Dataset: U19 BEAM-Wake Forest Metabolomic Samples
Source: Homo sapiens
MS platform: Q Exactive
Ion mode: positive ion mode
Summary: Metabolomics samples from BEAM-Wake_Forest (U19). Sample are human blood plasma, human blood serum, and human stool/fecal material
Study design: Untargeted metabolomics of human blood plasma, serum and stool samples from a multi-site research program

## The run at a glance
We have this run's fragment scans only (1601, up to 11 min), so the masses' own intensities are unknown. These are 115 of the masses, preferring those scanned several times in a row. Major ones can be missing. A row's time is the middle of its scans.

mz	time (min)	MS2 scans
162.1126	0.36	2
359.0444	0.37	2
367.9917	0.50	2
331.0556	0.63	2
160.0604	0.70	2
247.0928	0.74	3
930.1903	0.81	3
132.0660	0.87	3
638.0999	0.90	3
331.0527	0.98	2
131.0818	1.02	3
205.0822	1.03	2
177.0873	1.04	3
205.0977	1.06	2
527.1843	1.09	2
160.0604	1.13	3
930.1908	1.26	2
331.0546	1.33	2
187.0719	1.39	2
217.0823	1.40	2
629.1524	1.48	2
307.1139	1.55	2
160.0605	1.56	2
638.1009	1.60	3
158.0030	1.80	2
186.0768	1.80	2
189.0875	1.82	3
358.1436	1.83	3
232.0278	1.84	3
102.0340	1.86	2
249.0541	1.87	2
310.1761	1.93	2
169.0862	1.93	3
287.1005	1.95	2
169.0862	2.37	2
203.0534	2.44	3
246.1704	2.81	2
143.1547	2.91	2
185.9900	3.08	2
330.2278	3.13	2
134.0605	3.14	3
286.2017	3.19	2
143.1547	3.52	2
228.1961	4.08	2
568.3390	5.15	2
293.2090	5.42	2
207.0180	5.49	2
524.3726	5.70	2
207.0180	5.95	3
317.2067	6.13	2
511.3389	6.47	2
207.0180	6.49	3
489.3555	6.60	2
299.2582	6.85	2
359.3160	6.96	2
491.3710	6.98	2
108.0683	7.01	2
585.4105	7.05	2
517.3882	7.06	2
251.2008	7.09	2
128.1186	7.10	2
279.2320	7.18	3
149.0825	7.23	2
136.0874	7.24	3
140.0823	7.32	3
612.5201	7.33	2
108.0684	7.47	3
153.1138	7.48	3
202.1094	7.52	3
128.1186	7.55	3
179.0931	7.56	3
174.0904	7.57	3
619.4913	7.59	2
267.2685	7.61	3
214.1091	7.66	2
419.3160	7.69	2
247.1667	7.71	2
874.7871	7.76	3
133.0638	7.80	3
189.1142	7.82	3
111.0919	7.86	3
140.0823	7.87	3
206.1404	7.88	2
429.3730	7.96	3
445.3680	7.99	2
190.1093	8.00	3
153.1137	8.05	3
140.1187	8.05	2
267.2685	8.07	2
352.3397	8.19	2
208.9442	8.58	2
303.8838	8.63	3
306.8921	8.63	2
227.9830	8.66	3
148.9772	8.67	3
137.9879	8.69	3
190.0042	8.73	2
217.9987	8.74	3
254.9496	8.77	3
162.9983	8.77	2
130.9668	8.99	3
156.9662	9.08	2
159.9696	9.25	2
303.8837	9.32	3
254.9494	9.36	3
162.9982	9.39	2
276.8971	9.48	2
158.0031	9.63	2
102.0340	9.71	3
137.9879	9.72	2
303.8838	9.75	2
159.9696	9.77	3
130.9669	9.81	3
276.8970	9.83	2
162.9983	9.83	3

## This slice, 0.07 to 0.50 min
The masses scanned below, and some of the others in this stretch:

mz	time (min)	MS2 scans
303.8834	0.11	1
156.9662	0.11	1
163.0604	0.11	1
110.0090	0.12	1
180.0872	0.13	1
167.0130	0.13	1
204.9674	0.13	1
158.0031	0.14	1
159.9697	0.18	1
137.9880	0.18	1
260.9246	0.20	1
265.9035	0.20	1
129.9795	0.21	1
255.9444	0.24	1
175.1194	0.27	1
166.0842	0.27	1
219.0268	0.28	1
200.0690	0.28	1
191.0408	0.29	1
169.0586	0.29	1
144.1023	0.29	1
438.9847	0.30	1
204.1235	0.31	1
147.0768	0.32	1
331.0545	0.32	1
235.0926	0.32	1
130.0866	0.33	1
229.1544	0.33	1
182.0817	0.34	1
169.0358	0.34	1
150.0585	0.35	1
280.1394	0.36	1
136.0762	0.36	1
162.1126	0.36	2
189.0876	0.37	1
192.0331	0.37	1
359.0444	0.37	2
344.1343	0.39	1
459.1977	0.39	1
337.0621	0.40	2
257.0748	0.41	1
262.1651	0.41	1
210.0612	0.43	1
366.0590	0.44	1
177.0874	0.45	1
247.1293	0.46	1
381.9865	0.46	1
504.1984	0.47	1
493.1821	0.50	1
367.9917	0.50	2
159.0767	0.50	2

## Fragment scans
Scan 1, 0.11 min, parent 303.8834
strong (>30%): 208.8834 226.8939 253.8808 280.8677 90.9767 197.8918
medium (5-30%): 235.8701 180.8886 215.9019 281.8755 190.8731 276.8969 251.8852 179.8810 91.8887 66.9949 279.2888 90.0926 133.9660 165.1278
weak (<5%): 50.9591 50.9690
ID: Reads as inorganic or metal-containing ion. Confidence 0.80.

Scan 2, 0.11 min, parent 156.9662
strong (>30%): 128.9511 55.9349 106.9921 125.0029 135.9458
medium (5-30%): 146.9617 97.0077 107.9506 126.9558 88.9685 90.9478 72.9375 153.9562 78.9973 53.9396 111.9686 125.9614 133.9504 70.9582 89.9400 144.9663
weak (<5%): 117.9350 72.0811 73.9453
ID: Reads as inorganic or metal-containing ion. Confidence 0.80.

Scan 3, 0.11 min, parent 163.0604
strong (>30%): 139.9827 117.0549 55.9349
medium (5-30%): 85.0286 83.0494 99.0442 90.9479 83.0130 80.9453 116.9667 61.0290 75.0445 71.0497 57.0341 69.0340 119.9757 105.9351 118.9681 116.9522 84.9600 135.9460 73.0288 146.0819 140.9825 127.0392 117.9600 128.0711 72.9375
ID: Composition C6H11O5+; not identified further. Much of the strong signal is not assigned to this ion.

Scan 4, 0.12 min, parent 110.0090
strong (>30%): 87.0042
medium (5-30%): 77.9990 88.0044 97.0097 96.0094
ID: Reads as magnesium adduct ion (MgC3H4NO2+). Confidence 0.94.

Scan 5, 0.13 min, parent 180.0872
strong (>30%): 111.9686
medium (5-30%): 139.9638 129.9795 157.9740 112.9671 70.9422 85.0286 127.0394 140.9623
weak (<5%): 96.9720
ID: Best ion formula, uncertain: C6H14NO5+. This scan alone may not settle the call. Much of the strong signal is not assigned to this ion.

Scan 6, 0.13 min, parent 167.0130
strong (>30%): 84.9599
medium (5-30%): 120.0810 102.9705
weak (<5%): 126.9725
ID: Reads as calcium adduct ion (CaC5H7N2O2+). Confidence 0.86.

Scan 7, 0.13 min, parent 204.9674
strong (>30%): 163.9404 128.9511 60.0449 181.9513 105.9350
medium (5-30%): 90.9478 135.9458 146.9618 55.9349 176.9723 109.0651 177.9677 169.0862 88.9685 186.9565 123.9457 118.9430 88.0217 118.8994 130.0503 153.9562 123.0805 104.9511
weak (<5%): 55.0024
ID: Reads as inorganic or metal-containing ion. Confidence 0.80.

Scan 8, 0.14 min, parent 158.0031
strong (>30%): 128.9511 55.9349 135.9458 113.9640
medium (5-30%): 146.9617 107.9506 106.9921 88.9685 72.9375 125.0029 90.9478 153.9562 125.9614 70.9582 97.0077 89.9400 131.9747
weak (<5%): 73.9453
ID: Reads as inorganic or metal-containing ion. Confidence 0.80.

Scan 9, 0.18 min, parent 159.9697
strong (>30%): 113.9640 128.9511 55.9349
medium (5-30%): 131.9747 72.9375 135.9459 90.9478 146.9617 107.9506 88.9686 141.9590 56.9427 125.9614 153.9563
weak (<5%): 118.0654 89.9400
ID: Reads as inorganic or metal-containing ion. Confidence 0.80.

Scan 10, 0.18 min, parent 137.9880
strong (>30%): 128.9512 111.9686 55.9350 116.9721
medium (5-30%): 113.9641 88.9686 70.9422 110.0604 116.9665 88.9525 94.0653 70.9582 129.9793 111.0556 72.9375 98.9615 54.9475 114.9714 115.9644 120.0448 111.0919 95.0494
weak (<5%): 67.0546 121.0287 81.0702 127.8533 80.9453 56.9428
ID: Reads as inorganic or metal-containing ion. Confidence 0.80.

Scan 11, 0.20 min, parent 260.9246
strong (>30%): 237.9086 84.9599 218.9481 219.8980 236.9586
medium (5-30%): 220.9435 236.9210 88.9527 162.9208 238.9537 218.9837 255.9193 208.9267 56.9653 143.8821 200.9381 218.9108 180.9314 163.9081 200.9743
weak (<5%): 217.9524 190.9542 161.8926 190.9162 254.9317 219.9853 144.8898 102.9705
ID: Reads as inorganic or metal-containing ion. Confidence 0.80.

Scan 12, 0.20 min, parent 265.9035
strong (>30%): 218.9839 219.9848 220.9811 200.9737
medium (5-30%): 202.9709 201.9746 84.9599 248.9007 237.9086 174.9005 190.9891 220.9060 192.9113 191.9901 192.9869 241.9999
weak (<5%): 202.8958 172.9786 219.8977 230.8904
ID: Reads as inorganic or metal-containing ion. Confidence 0.80.

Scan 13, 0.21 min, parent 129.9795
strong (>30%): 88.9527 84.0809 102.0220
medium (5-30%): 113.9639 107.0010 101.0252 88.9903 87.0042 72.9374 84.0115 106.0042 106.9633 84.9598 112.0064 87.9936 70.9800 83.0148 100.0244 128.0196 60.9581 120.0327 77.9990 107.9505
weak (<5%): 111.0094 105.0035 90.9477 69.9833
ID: Reads as nickel adduct ion (NiC3H6NO+). Confidence 0.81.

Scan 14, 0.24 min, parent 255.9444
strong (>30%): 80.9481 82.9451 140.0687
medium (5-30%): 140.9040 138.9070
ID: Reads as inorganic or metal-containing ion. Confidence 0.80.

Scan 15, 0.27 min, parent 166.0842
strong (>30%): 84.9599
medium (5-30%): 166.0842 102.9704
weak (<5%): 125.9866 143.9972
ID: Composition C7H13NNaO2+; not identified further. Another ion of the same compound would help confirm this. Much of the strong signal is not assigned to this ion.

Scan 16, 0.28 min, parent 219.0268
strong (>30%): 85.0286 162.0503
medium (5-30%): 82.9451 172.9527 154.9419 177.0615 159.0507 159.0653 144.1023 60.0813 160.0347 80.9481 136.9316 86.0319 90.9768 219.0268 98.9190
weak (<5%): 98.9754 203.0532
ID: Best ion formula, uncertain: C6H12KO6+. This scan alone may not settle the call. Much of the strong signal is not assigned to this ion.

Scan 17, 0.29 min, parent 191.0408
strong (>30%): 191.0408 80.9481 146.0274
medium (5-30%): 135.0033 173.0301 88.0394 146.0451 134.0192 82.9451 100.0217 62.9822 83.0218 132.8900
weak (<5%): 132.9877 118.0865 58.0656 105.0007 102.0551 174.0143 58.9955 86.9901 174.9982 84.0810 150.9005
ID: Neutral losses: H2O to 173.0301. Small ions: 146.0451 C5H8NO4+, 88.0394 C3H6NO2+.

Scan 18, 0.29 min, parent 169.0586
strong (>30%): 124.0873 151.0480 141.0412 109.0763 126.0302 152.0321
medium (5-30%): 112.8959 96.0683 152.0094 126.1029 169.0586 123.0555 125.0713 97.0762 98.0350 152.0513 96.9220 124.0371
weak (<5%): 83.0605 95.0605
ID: Composition C5H10N2NaO3+; not identified further.

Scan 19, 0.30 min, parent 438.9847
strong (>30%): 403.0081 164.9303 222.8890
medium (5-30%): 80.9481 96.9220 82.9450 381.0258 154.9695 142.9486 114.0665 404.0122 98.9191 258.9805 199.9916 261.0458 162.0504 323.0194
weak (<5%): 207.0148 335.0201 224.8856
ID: Neutral losses: HCl to 403.0081. Small ions: 114.0665 C4H8N3O+.

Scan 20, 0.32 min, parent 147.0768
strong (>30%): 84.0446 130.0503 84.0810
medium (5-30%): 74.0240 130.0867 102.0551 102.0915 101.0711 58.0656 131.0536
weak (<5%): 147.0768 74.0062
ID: [M+H]+ of C5H10N2O3, probably Glutamine, NC(=O)CCC(N)C(=O)O. Confidence 0.88.
Peak assignments: 147.0768 = C5H11N2O3+ precursor; 130.0503 = C5H8NO3+ loss of NH3; 102.0551 = C4H8NO2+ loss of CH3NO; 101.0711 = C4H9N2O+ loss of CH2O2; 84.0446 = C4H6NO+ loss of CH5NO2; 74.0240 = C2H4NO2+ loss of C3H7NO; 58.0656 = C3H8N+ loss of C2H3NO3
Candidates for C5H10N2O3 [M+H]+, with the chance of each: 0.88 Glutamine, NC(=O)CCC(N)C(=O)O; 0.12 something else

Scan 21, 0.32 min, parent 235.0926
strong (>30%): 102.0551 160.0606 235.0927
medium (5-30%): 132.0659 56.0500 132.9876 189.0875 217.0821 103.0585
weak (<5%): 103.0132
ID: [M+H]+ of C8H14N2O6, probably Ethylenediaminetriacetic acid, O=C(O)CNCCN(CC(=O)O)CC(=O)O. Confidence 0.70.
Peak assignments: 235.0927 = C8H15N2O6+ precursor; 217.0821 = C8H13N2O5+ loss of H2O; 189.0875 = C7H13N2O4+ loss of CH2O2; 160.0606 = C6H10NO4+ from *CCN(CC(=O)O)CC(=O)O; 132.9876 = C2HN2O5+; 132.0659 = C5H10NO3+; 103.0132 = C2H3N2O3+; 102.0551 = C4H8NO2+ from *CCNCC(=O)O; 56.0500 = C3H6N+
Candidates for C8H14N2O6 [M+H]+, with the chance of each: 0.70 Ethylenediaminetriacetic acid, O=C(O)CNCCN(CC(=O)O)CC(=O)O; 0.30 something else

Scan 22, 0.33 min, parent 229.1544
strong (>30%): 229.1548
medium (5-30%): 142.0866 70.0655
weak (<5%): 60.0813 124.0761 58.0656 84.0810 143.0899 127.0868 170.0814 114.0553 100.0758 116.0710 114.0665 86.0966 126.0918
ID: [M]+ of C11H21N2O3, probably Tmap, CC(C(=O)N1CCCC1C(=O)[O-])[N+](C)(C)C. Confidence 0.70.
Peak assignments: 229.1548 = C11H21N2O3+ precursor; 170.0814 = C8H12NO3+ loss of C3H9N; 142.0866 = C7H12NO2+ loss of C4H9NO; 127.0868 = C6H11N2O+; 126.0918 = C7H12NO+; 124.0761 = C7H10NO+; 116.0710 = C5H10NO2+; 114.0553 = C5H8NO2+; 100.0758 = C5H10NO+; 86.0966 = C5H12N+; 84.0810 = C5H10N+; 70.0655 = C4H8N+ pyrrolinium (proline/pyrrolidine immonium); 60.0813 = C3H10N+ protonated trimethylamine; 58.0656 = C3H8N+
Candidates for C11H20N2O3 [M]+, with the chance of each: 0.70 Tmap, CC(C(=O)N1CCCC1C(=O)[O-])[N+](C)(C)C; 0.30 something else

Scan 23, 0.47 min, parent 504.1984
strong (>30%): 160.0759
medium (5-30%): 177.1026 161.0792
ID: Formula candidates: C24H30N3O9+ 0.51. Top candidate: [M+H]+ of C24H29N3O9. If C24H30N3O9+: assigned ions: 177.1026 C10H13N2O+, 160.0759 C10H10NO+.

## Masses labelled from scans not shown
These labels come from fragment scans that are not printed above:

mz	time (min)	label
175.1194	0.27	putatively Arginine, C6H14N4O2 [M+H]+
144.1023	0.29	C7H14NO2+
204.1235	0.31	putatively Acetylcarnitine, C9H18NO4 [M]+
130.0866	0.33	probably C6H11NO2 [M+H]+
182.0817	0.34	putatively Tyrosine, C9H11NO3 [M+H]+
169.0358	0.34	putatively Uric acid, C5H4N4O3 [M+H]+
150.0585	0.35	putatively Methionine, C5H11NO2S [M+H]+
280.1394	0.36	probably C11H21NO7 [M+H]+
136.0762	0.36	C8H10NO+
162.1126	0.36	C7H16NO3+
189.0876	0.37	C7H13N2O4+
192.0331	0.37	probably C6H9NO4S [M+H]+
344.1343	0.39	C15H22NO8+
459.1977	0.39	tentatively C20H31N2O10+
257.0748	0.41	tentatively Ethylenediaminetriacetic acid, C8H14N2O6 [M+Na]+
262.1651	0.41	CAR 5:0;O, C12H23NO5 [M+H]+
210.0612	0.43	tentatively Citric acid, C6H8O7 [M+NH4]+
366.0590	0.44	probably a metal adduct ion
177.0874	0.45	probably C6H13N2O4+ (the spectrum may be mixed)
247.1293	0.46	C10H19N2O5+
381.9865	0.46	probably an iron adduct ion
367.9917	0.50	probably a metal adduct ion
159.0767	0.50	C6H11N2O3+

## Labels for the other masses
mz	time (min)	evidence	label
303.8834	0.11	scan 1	probably an inorganic or metal-containing ion
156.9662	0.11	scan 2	probably an inorganic or metal-containing ion
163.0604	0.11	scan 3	probably C6H11O5+ (the spectrum may be mixed)
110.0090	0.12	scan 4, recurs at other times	probably a magnesium adduct ion (perhaps background, or a peak's tail)
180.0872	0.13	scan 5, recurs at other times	tentatively C6H14NO5+ (the spectrum may be mixed) (perhaps background, or a peak's tail)
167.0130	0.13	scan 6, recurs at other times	probably a calcium adduct ion (perhaps background, or a peak's tail)
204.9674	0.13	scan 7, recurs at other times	probably an inorganic or metal-containing ion (perhaps background, or a peak's tail)
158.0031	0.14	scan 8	probably an inorganic or metal-containing ion
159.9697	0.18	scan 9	probably an inorganic or metal-containing ion
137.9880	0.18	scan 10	probably an inorganic or metal-containing ion
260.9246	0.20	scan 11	probably an inorganic or metal-containing ion
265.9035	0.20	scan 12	probably an inorganic or metal-containing ion
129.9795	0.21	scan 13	probably a nickel adduct ion
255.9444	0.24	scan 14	probably an inorganic or metal-containing ion
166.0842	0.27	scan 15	probably C7H13NNaO2+ (the spectrum may be mixed)
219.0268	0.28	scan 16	tentatively C6H12KO6+ (the spectrum may be mixed)
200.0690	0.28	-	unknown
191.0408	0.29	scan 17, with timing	probably [M+2Na-H]+ of the molecule that gives 147.0768 (likely Glutamine)
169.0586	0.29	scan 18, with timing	probably [M+Na]+ of the molecule that gives 147.0768 (likely Glutamine)
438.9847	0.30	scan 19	unknown
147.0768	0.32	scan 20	likely Glutamine, C5H10N2O3 [M+H]+
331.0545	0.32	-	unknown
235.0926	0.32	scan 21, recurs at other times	likely Ethylenediaminetriacetic acid, C8H14N2O6 [M+H]+ (perhaps background, or a peak's tail)
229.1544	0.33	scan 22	likely Tmap, C11H21N2O3 [M]+
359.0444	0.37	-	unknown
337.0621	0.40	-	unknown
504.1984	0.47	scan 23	unknown
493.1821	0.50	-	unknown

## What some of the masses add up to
- At 0.32 min, 3 masses probably come from one molecule, likely Glutamine (C5H10N2O3): 147.0768 [M+H]+, 169.0586 [M+Na]+ and 191.0408 [M+2Na-H]+.